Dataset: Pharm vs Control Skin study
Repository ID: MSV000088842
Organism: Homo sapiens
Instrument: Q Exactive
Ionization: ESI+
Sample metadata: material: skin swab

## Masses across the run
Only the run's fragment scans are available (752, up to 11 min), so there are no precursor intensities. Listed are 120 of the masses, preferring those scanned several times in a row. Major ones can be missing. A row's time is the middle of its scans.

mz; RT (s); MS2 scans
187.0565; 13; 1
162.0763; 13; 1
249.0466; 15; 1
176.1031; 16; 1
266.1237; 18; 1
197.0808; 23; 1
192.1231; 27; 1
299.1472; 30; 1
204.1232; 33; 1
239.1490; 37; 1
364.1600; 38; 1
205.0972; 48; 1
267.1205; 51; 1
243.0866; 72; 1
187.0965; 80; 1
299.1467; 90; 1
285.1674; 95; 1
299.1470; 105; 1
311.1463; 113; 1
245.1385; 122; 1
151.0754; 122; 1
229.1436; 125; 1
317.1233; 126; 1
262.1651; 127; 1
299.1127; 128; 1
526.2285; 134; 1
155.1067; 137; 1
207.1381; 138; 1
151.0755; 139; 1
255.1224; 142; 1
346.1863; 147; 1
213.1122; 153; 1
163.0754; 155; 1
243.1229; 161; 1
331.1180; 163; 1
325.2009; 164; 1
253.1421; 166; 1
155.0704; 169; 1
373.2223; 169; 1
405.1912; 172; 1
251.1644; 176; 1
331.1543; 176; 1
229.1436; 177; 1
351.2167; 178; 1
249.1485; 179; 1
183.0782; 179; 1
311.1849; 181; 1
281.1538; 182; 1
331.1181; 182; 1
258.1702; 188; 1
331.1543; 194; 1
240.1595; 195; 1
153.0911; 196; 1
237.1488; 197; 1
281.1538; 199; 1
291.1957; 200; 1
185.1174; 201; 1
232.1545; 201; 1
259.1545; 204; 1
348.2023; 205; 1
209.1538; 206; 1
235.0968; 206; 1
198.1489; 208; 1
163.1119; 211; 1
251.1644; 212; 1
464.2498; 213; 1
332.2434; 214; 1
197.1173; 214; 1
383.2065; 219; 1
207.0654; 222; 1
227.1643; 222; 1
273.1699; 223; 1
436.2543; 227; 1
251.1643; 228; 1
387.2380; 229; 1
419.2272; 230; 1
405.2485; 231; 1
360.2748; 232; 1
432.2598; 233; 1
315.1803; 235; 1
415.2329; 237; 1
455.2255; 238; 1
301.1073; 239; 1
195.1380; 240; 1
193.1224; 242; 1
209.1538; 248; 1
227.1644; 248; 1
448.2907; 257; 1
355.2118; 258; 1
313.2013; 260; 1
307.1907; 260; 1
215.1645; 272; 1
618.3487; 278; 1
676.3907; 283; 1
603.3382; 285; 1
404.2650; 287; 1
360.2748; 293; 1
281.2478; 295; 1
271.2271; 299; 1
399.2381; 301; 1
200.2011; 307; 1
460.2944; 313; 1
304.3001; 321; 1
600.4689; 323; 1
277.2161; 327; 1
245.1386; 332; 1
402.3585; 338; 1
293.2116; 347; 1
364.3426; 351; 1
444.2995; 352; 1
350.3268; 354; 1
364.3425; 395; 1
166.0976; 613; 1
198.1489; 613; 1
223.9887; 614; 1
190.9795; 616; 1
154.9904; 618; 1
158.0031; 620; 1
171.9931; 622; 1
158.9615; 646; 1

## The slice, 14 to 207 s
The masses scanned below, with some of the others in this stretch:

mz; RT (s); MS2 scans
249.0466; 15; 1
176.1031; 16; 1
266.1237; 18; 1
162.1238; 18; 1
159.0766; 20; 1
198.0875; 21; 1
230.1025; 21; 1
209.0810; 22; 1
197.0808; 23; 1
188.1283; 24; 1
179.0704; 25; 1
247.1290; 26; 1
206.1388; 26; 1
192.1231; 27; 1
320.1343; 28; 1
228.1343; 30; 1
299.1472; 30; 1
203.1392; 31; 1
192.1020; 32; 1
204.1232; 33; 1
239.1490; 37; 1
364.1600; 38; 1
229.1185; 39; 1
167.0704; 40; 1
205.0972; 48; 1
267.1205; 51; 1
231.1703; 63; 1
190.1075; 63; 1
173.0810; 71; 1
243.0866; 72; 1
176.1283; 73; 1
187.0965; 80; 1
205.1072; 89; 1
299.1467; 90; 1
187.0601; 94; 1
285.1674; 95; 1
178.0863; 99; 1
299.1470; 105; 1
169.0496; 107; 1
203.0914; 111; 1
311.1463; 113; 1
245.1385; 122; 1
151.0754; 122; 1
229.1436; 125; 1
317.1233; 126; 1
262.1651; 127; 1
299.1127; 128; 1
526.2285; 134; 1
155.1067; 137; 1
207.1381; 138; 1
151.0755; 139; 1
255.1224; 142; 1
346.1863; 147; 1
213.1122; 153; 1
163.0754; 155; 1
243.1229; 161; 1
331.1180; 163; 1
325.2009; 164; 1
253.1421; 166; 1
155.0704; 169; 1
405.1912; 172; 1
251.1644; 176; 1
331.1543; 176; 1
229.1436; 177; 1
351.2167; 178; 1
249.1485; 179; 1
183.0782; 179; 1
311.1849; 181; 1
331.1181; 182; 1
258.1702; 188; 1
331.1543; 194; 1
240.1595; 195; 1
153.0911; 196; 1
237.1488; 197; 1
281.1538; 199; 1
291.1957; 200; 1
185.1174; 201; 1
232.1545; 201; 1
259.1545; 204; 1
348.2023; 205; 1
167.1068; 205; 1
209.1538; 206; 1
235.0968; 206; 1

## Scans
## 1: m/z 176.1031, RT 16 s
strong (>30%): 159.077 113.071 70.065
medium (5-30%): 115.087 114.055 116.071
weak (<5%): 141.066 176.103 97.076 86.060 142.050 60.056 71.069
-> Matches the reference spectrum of Citrulline. Formula C6H13N3O3, ion [M+H]+, structure NC(=O)NCCCC(N)C(=O)O.
Assigned peaks: 176.103: precursor; 159.077: C6H11N2O3+ (loss of NH3); 141.066: C6H9N2O2+ (loss of H2O + NH3); 116.071: C5H10NO2+ (loss of CH4N2O); 115.087: C5H11N2O+ (loss of CH3NO2); 114.055: C5H8NO2+ (loss of CH6N2O); 113.071: C5H9N2O+ (loss of CH5NO2); 97.076: C5H9N2+ (loss of CH5NO3); 86.060: C4H8NO+ (loss of C2H6N2O2); 70.065: C4H8N+

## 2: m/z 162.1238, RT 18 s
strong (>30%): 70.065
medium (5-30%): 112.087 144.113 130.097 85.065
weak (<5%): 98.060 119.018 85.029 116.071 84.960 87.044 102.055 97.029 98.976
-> Likely formula C6H15N3O2 ([M+H]+, ion C6H16N3O2+).
Assigned peaks: 144.113: C6H14N3O+ (loss of H2O); 130.097: C5H12N3O+ (loss of CH4O); 112.087: C5H10N3+; 98.060: C5H8NO+; 85.065: C5H9O+ (loss of CH7N3O); 85.029: C4H5O2+; 70.065: C4H8N+ (loss of C2H8N2O2)

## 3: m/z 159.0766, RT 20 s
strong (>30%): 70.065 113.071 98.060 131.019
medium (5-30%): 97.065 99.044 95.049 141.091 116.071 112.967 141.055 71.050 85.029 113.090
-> Comes out with scan 1, and together they fit one molecule, C6H13N3O3, as [M+H]+ there and [M+H-NH3]+ here. So this ion is probably C6H11N2O3+.
Assigned peaks: 116.071: C5H10NO2+ (loss of HNCO); 113.071: C5H9N2O+ (loss of CH2O2); 99.044: C5H7O2+ (loss of CH4N2O); 98.060: C5H8NO+ (loss of CH3NO2); 85.029: C4H5O2+ (loss of C2H6N2O); 71.050: C4H7O+ (loss of C2H4N2O2); 70.065: C4H8N+ (loss of C2H3NO3)

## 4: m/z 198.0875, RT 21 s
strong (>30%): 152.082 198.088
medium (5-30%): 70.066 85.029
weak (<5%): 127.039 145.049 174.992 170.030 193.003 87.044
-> Likely formula C8H11N3O3 ([M+H]+, ion C8H12N3O3+).
Assigned peaks: 198.088: precursor; 152.082: C7H10N3O+ (loss of CH2O2); 127.039: C6H7O3+ (loss of C2H5N3); 85.029: C4H5O2+; 70.066: C4H8N+
Possible structures for C8H11N3O3 [M+H]+ (probability): N-Acetylhistidine, CC(=O)NC(Cc1cnc[nH]1)C(=O)O 46%; other 54%

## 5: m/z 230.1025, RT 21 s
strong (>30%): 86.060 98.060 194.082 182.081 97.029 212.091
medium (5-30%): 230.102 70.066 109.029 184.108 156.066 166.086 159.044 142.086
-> The ion is C10H16NO5+.
Assigned peaks: 230.102: precursor; 212.091: C10H14NO4+ (loss of H2O); 194.082: C10H12NO3+ (loss of 2 H2O); 182.081: C9H12NO3+ (loss of CH4O2); 166.086: C9H12NO2+ (loss of CH2O2 + H2O); 159.044: C10H7O2+; 156.066: C7H10NO3+ (loss of C3H6O2); 142.086: C7H12NO2+ (loss of C3H4O3); 109.029: C6H5O2+; 98.060: C5H8NO+; 97.029: C5H5O2+; 86.060: C4H8NO+; 70.066: C4H8N+

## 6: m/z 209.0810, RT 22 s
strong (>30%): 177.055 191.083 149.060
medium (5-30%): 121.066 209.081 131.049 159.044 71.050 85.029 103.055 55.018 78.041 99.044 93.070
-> The ion is C11H13O4+.
Assigned peaks: 209.081: precursor; 177.055: C10H9O3+ (loss of CH4O); 159.044: C10H7O2+; 149.060: C9H9O2+ (loss of C2H4O2); 131.049: C9H7O+ (loss of C2H6O3); 121.066: C8H9O+ (loss of C3H4O3); 103.055: C8H7+; 99.044: C5H7O2+; 93.070: C7H9+; 85.029: C4H5O2+; 71.050: C4H7O+; 55.018: C3H3O+

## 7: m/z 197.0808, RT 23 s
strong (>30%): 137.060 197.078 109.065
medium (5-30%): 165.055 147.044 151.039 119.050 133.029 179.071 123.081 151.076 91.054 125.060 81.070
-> The ion is C10H13O4+.
Assigned peaks: 179.071: C10H11O3+ (loss of H2O); 165.055: C9H9O3+ (loss of CH4O); 151.076: C9H11O2+ (loss of CH2O2); 151.039: C8H7O3+ (loss of C2H6O); 147.044: C9H7O2+; 137.060: C8H9O2+ (loss of C2H4O2); 133.029: C8H5O2+; 125.060: C7H9O2+ (loss of C3H4O2); 119.050: C8H7O+ (loss of C2H6O3); 109.065: C7H9O+ (loss of C3H4O3); 91.054: C7H7+; 81.070: C6H9+

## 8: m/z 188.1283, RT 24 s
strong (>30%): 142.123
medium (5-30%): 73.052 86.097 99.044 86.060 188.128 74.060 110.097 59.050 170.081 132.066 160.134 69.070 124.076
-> The ion is C9H18NO3+.
Assigned peaks: 188.128: precursor; 160.134: C8H18NO2+ (loss of CO); 142.123: C8H16NO+ (loss of CH2O2); 132.066: C5H10NO3+ (loss of C4H8); 124.076: C7H10NO+; 110.097: C7H12N+ (loss of C2H6O3); 99.044: C5H7O2+ (loss of C4H11NO); 86.097: C5H12N+; 86.060: C4H8NO+; 74.060: C3H8NO+; 69.070: C5H9+; 59.050: C3H7O+

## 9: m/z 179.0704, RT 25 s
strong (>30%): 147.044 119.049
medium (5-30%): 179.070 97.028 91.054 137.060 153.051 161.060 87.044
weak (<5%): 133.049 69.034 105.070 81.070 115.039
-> The ion is C10H11O3+.
Assigned peaks: 179.070: precursor; 161.060: C10H9O2+ (loss of H2O); 147.044: C9H7O2+ (loss of CH4O); 137.060: C8H9O2+ (loss of C2H2O); 119.049: C8H7O+ (loss of C2H4O2); 97.028: C5H5O2+ (loss of C5H6O); 91.054: C7H7+ (loss of C3H4O3); 87.044: C4H7O2+ (loss of C6H4O)

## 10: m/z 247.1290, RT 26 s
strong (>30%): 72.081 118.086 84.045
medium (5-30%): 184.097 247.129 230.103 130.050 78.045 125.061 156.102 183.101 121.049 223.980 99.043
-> Tentatively gamma-glutamylvaline, CC(C)C(NC(=O)CCC(N)C(=O)O)C(=O)O (C10H18N2O5, [M+H]+). Likely class: Carboxylic acids and derivatives.
Assigned peaks: 247.129: precursor; 230.103: C10H16NO5+ (loss of NH3); 184.097: C9H14NO3+ (loss of CH5NO2); 156.102: C8H14NO2+ (loss of C2H5NO3); 130.050: C5H8NO3+; 125.061: C7H9O2+; 121.049: C4H9O4+; 118.086: C5H12NO2+; 99.043: C5H7O2+; 84.045: C4H6NO+; 72.081: C4H10N+
Possible structures for C10H18N2O5 [M+H]+ (probability): gamma-glutamylvaline, CC(C)C(NC(=O)CCC(N)C(=O)O)C(=O)O 70%; 2-amino-5-[[(1S)-1-carboxybutyl]amino]-5-oxopentanoic acid, CCCC(NC(=O)CCC(N)C(=O)O)C(=O)O 4%; other 26%

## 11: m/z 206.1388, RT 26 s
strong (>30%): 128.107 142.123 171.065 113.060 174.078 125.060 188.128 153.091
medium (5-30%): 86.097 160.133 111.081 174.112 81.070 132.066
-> Likely formula C9H19NO4 ([M+H]+, ion C9H20NO4+).
Assigned peaks: 188.128: C9H18NO3+ (loss of H2O); 174.112: C8H16NO3+ (loss of CH4O); 160.133: C8H18NO2+ (loss of CH2O2); 153.091: C9H13O2+ (loss of 2 H2O + NH3); 142.123: C8H16NO+ (loss of CH2O2 + H2O); 132.066: C5H10NO3+ (loss of C4H10O); 128.107: C7H14NO+ (loss of C2H6O3); 125.060: C7H9O2+; 113.060: C6H9O2+; 111.081: C7H11O+; 86.097: C5H12N+; 81.070: C6H9+
Possible structures for C9H19NO4 [M+H]+ (probability): CC(C)CC(NC(C)C(O)O)C(=O)O 8%; CCC(C)C(NC(C)C(O)O)C(=O)O 6%; other 86%

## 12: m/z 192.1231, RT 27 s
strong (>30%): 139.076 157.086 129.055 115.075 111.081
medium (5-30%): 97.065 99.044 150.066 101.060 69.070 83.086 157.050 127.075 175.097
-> Likely formula C8H14O4 ([M+NH4]+, ion C8H18NO4+).
Assigned peaks: 175.097: C8H15O4+ (loss of NH3); 157.086: C8H13O3+ (loss of H2O + NH3); 139.076: C8H11O2+ (loss of 2 H2O + NH3); 129.055: C6H9O3+; 127.075: C7H11O2+; 115.075: C6H11O2+ (loss of C2H7NO2); 111.081: C7H11O+; 101.060: C5H9O2+ (loss of C3H9NO2); 99.044: C5H7O2+; 97.065: C6H9O+; 83.086: C6H11+; 69.070: C5H9+
Possible structures for C8H14O4 [M+NH4]+ (probability): Suberic acid, O=C(O)CCCCCCC(=O)O 36%; other 64%

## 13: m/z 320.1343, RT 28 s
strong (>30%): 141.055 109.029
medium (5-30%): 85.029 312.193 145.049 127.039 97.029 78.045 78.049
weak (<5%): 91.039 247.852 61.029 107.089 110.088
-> The ion is C13H22NO8+. Likely class: Organooxygen compounds.
Assigned peaks: 145.049: C6H9O4+; 141.055: C7H9O3+; 127.039: C6H7O3+; 109.029: C6H5O2+; 97.029: C5H5O2+; 91.039: C3H7O3+; 85.029: C4H5O2+

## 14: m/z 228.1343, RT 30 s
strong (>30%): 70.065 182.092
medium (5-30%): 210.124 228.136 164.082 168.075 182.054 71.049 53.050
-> Likely formula C10H17N3O3 ([M+H]+, ion C10H18N3O3+).
Assigned peaks: 228.136: precursor; 210.124: C10H16N3O2+ (loss of H2O); 182.092: C8H12N3O2+ (loss of C2H6O); 164.082: C8H10N3O+; 71.049: C4H7O+; 70.065: C4H8N+
Possible structures for C10H17N3O3 [M+H]+ (probability): NC(CCCNC(=O)C1CCC=N1)C(=O)O (in silico) 6%; NCCCC(NC(=O)C1CCC=N1)C(=O)O (in silico) 4%; other 90%

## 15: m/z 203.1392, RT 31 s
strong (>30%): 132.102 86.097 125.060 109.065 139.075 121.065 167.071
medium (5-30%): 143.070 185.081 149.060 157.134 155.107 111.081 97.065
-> Likely formula C9H18N2O3 ([M+H]+, ion C9H19N2O3+). Likely class: Carboxylic acids and derivatives.
Assigned peaks: 157.134: C8H17N2O+ (loss of CH2O2); 143.070: C7H11O3+ (loss of C2H8N2); 139.075: C8H11O2+; 132.102: C6H14NO2+ (loss of C3H5NO); 125.060: C7H9O2+; 121.065: C8H9O+; 111.081: C7H11O+ (loss of C2H8N2O2); 109.065: C7H9O+; 97.065: C6H9O+; 86.097: C5H12N+
Possible structures for C9H18N2O3 [M+H]+ (probability): Ala-Ile, CCC(C)C(NC(=O)C(C)N)C(=O)O 8%; Ala-Leu, CC(C)CC(NC(=O)C(C)N)C(=O)O 8%; other 84%

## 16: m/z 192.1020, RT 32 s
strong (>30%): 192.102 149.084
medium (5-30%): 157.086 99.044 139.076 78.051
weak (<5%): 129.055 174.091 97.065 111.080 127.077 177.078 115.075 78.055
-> The ion is C11H14NO2+.
Assigned peaks: 192.102: precursor; 177.078: C10H11NO2+•; 174.091: C11H12NO+ (loss of H2O); 149.084: C9H11NO+•; 139.076: C8H11O2+ (loss of C3H3N); 115.075: C6H11O2+ (loss of C5H3N); 111.080: C7H11O+ (loss of C4H3NO); 99.044: C5H7O2+ (loss of C6H7N); 97.065: C6H9O+ (loss of C5H5NO); 78.055: C2H8NO2+

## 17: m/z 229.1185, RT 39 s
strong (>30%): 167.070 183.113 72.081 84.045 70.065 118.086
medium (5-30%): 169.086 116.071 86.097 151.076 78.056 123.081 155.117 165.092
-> Likely formula C10H16N2O4 ([M+H]+, ion C10H17N2O4+). Likely class: Carboxylic acids and derivatives.
Assigned peaks: 183.113: C9H15N2O2+ (loss of CH2O2); 169.086: C9H13O3+ (loss of CH4N2O); 167.070: C9H11O3+ (loss of CH6N2O); 155.117: C8H15N2O+ (loss of C2H2O3); 151.076: C9H11O2+ (loss of CH6N2O2); 118.086: C5H12NO2+; 116.071: C5H10NO2+; 86.097: C5H12N+; 84.045: C4H6NO+; 72.081: C4H10N+; 70.065: C4H8N+

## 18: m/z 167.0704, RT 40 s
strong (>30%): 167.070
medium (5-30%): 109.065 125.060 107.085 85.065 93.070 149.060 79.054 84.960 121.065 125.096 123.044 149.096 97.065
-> The ion is C9H11O3+. Possibly formed in the source.
Assigned peaks: 167.070: precursor; 149.060: C9H9O2+ (loss of H2O); 125.060: C7H9O2+ (loss of C2H2O); 123.044: C7H7O2+ (loss of C2H4O); 121.065: C8H9O+ (loss of CH2O2); 109.065: C7H9O+ (loss of C2H2O2); 97.065: C6H9O+ (loss of C3H2O2); 93.070: C7H9+ (loss of C2H2O3); 85.065: C5H9O+ (loss of C4H2O2); 79.054: C6H7+ (loss of C3H4O3)

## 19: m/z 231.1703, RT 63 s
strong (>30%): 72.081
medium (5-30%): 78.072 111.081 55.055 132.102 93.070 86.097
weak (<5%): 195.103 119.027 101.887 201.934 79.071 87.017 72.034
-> Likely formula C11H22N2O3 ([M+H]+, ion C11H23N2O3+).
Assigned peaks: 132.102: C6H14NO2+ (loss of C5H9NO); 111.081: C7H11O+; 93.070: C7H9+; 86.097: C5H12N+; 72.081: C4H10N+; 55.055: C4H7+
Possible structures for C11H22N2O3 [M+H]+ (probability): Valylleucine, CC(C)CC(NC(=O)C(N)C(C)C)C(=O)O 8%; ValylIsoleucine, CCC(C)C(NC(=O)C(N)C(C)C)C(=O)O 5%; other 87%

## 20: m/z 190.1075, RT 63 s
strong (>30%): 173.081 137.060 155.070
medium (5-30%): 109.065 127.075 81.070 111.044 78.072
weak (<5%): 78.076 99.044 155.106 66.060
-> The ion is C8H16NO4+.
Assigned peaks: 173.081: C8H13O4+ (loss of NH3); 155.070: C8H11O3+ (loss of H2O + NH3); 137.060: C8H9O2+ (loss of 2 H2O + NH3); 127.075: C7H11O2+ (loss of CH5NO2); 111.044: C6H7O2+; 109.065: C7H9O+; 81.070: C6H9+

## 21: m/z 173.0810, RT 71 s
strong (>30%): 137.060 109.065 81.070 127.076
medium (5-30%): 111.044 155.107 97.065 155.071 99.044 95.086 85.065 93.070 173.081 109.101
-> The ion is C8H13O4+.
Assigned peaks: 173.081: precursor; 155.071: C8H11O3+ (loss of H2O); 137.060: C8H9O2+ (loss of 2 H2O); 127.076: C7H11O2+ (loss of CH2O2); 111.044: C6H7O2+ (loss of C2H6O2); 109.065: C7H9O+ (loss of CH2O2 + H2O); 99.044: C5H7O2+ (loss of C3H6O2); 97.065: C6H9O+ (loss of C2H4O3); 95.086: C7H11+ (loss of CH2O4); 93.070: C7H9+ (loss of CH4O4); 85.065: C5H9O+ (loss of C3H4O3); 81.070: C6H9+ (loss of C2H4O4)

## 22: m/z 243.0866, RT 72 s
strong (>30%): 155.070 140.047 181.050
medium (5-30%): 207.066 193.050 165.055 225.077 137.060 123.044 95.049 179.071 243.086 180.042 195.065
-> Likely formula C11H14O6 ([M+H]+, ion C11H15O6+). Likely class: Organooxygen compounds.
Assigned peaks: 243.086: precursor; 225.077: C11H13O5+ (loss of H2O); 207.066: C11H11O4+ (loss of 2 H2O); 195.065: C10H11O4+ (loss of CH4O2); 193.050: C10H9O4+; 181.050: C9H9O4+ (loss of C2H6O2); 180.042: C9H8O4+•; 179.071: C10H11O3+ (loss of CH2O2 + H2O); 165.055: C9H9O3+ (loss of C2H6O3); 155.070: C8H11O3+ (loss of C3H4O3); 140.047: C7H8O3+•; 137.060: C8H9O2+; 123.044: C7H7O2+; 95.049: C6H7O+
Possible structures for C11H14O6 [M+H]+ (probability): 2,3-dihydroxy-1-(4-hydroxy-3,5-dimethoxyphenyl)propan-1-one, COc1cc(C(=O)C(O)CO)cc(OC)c1O 48%; methyl 2-hydroxy-2-(4-hydroxy-3,5-dimethoxyphenyl)acetate, COC(=O)C(O)c1cc(OC)c(O)c(OC)c1 4%; other 48%

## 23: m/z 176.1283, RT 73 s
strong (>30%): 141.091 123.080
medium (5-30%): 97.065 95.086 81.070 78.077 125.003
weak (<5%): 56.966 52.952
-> Likely formula C8H14O3 ([M+NH4]+, ion C8H18NO3+).
Assigned peaks: 141.091: C8H13O2+ (loss of H2O + NH3); 97.065: C6H9O+; 95.086: C7H11+; 81.070: C6H9+

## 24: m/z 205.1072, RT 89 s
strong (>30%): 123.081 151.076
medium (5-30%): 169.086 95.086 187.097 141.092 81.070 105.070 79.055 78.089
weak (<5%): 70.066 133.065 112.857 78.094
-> Likely formula C9H16O5 ([M+H]+, ion C9H17O5+).
Assigned peaks: 187.097: C9H15O4+ (loss of H2O); 169.086: C9H13O3+ (loss of 2 H2O); 151.076: C9H11O2+ (loss of 3 H2O); 141.092: C8H13O2+ (loss of CH2O2 + H2O); 133.065: C9H9O+; 105.070: C8H9+; 95.086: C7H11+; 81.070: C6H9+; 79.055: C6H7+

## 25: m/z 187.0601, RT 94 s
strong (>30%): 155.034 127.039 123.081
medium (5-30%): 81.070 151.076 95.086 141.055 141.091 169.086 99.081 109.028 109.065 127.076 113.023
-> Likely formula C8H10O5 ([M+H]+, ion C8H11O5+).
Assigned peaks: 155.034: C7H7O4+ (loss of CH4O); 141.055: C7H9O3+ (loss of CH2O2); 127.039: C6H7O3+ (loss of C2H4O2); 113.023: C5H5O3+ (loss of C3H6O2); 109.065: C7H9O+ (loss of CH2O4); 109.028: C6H5O2+ (loss of C2H6O3); 99.081: C6H11O+ (loss of C2O4); 81.070: C6H9+
Possible structures for C8H10O5 [M+H]+ (probability): methyl 2-(3-methoxy-5-oxo-2H-furan-2-yl)acetate, COC(=O)CC1OC(=O)C=C1OC 18%; other 82%

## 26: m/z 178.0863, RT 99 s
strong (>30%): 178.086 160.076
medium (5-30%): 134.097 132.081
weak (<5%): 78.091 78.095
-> Likely formula C10H11NO2 ([M+H]+, ion C10H12NO2+).
Assigned peaks: 178.086: precursor; 160.076: C10H10NO+ (loss of H2O); 134.097: C9H12N+ (loss of CO2); 132.081: C9H10N+ (loss of CH2O2)
Possible structures for C10H11NO2 [M+H]+ (probability): CC1CCc2c(C(=O)O)cncc21 6%; 5-Hydroxytryptophol, OCCc1c[nH]c2ccc(O)cc12 5%; CC(=Cc1cc(C)ccn1)C(=O)O (in silico) 3%; other 86%

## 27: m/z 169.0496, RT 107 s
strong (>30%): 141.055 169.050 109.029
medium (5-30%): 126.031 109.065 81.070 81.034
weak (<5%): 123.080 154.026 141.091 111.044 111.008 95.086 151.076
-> The ion is C8H9O4+.
Assigned peaks: 169.050: precursor; 141.055: C7H9O3+ (loss of CO); 126.031: C6H6O3+•; 109.029: C6H5O2+ (loss of C2H4O2); 81.070: C6H9+ (loss of C2O4); 81.034: C5H5O+ (loss of C3H4O3)

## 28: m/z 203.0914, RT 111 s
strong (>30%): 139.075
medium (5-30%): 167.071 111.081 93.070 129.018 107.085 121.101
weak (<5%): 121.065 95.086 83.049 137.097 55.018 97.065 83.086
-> The ion is C9H15O5+.
Assigned peaks: 167.071: C9H11O3+ (loss of 2 H2O); 139.075: C8H11O2+ (loss of CH2O2 + H2O); 129.018: C5H5O4+ (loss of C4H10O); 121.065: C8H9O+; 111.081: C7H11O+ (loss of C2H4O4); 107.085: C8H11+ (loss of CH4O5); 93.070: C7H9+

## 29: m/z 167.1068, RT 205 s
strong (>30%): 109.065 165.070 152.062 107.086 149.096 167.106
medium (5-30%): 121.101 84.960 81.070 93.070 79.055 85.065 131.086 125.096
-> The ion is C10H15O2+.
Assigned peaks: 167.106: precursor; 149.096: C10H13O+ (loss of H2O); 131.086: C10H11+ (loss of 2 H2O); 125.096: C8H13O+ (loss of C2H2O); 121.101: C9H13+ (loss of CH2O2); 109.065: C7H9O+ (loss of C3H6O); 107.086: C8H11+ (loss of C2H4O2); 93.070: C7H9+ (loss of C3H6O2); 85.065: C5H9O+ (loss of C5H6O); 81.070: C6H9+ (loss of C4H6O2); 79.055: C6H7+ (loss of C4H8O2)

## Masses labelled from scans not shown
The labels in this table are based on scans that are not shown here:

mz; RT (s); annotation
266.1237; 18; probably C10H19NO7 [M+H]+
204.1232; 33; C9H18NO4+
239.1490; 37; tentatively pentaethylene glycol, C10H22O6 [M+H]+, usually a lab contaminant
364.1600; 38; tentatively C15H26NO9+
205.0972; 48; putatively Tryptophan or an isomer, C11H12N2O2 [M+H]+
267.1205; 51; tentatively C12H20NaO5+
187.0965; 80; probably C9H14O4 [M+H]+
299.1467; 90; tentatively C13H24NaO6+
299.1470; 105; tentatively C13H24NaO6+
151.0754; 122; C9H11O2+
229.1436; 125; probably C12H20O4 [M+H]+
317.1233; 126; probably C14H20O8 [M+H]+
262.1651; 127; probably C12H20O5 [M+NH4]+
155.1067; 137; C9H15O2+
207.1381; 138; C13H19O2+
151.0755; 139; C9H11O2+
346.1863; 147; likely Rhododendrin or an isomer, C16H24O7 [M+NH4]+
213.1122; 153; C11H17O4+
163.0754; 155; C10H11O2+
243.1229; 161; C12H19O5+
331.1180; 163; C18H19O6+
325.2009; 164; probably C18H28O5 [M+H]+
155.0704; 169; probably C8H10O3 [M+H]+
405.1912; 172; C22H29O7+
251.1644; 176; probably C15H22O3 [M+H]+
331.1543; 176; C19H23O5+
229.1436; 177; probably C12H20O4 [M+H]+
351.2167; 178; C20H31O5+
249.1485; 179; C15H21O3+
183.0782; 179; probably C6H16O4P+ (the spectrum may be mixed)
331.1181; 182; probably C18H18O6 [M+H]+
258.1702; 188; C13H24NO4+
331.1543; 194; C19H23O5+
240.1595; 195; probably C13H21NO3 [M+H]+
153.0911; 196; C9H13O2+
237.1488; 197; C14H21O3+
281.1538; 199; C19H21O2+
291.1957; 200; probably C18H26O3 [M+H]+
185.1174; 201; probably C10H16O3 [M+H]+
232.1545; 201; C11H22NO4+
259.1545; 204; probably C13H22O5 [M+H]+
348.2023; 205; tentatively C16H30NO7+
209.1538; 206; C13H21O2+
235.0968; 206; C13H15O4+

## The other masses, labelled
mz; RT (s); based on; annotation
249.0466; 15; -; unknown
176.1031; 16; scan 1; putatively Citrulline, C6H13N3O3 [M+H]+
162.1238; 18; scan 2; probably C6H15N3O2 [M+H]+
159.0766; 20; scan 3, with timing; probably [M+H-NH3]+ of the molecule that gives 176.1031 (putatively Citrulline)
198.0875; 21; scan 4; probably C8H11N3O3 [M+H]+
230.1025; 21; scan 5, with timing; probably [M+H-NH3]+ of the molecule that gives 247.1290 (tentatively gamma-glutamylvaline)
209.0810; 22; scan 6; C11H13O4+
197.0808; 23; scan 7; C10H13O4+
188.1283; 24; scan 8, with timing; probably [M+H-H2O]+ of the molecule that gives 206.1388 (C9H19NO4)
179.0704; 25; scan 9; C10H11O3+
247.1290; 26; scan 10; tentatively gamma-glutamylvaline, C10H18N2O5 [M+H]+
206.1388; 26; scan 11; probably C9H19NO4 [M+H]+
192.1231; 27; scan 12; probably C8H14O4 [M+NH4]+
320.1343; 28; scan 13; C13H22NO8+
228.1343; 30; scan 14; probably C10H17N3O3 [M+H]+
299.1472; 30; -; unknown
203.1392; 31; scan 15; probably C9H18N2O3 [M+H]+
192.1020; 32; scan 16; C11H14NO2+
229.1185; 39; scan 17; probably C10H16N2O4 [M+H]+
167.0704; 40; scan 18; C9H11O3+
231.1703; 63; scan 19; probably C11H22N2O3 [M+H]+
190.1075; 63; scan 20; C8H16NO4+
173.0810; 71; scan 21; C8H13O4+
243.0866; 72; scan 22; probably C11H14O6 [M+H]+
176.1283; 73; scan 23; probably C8H14O3 [M+NH4]+
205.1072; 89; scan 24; probably C9H16O5 [M+H]+
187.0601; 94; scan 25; probably C8H10O5 [M+H]+
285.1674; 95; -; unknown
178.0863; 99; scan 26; probably C10H11NO2 [M+H]+
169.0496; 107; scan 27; C8H9O4+
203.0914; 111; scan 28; C9H15O5+
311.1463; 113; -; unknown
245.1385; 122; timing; probably [M+H]+ of the molecule that gives 262.1651 (C12H20O5)
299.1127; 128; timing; probably [M+H-H2O]+ of the molecule that gives 317.1233 (C14H20O8)
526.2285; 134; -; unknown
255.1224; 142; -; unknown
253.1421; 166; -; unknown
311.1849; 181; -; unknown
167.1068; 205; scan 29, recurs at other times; C10H15O2+ (perhaps background, or a peak's tail)

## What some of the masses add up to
- At 16 s, 2 masses probably come from one molecule, putatively Citrulline (C6H13N3O3): 176.1031 [M+H]+ and 159.0766 [M+H-NH3]+.
- At 26 s, 2 masses probably come from one molecule, tentatively gamma-glutamylvaline (C10H18N2O5): 247.1290 [M+H]+ and 230.1025 [M+H-NH3]+.
- At 26 s, 2 masses probably come from one molecule, C9H19NO4: 206.1388 [M+H]+ and 188.1283 [M+H-H2O]+.
- At 126 s, 2 masses probably come from one molecule, C14H20O8: 317.1233 [M+H]+ and 299.1127 [M+H-H2O]+.
- At 127 s, 2 masses probably come from one molecule, C12H20O5: 262.1651 [M+NH4]+ and 245.1385 [M+H]+.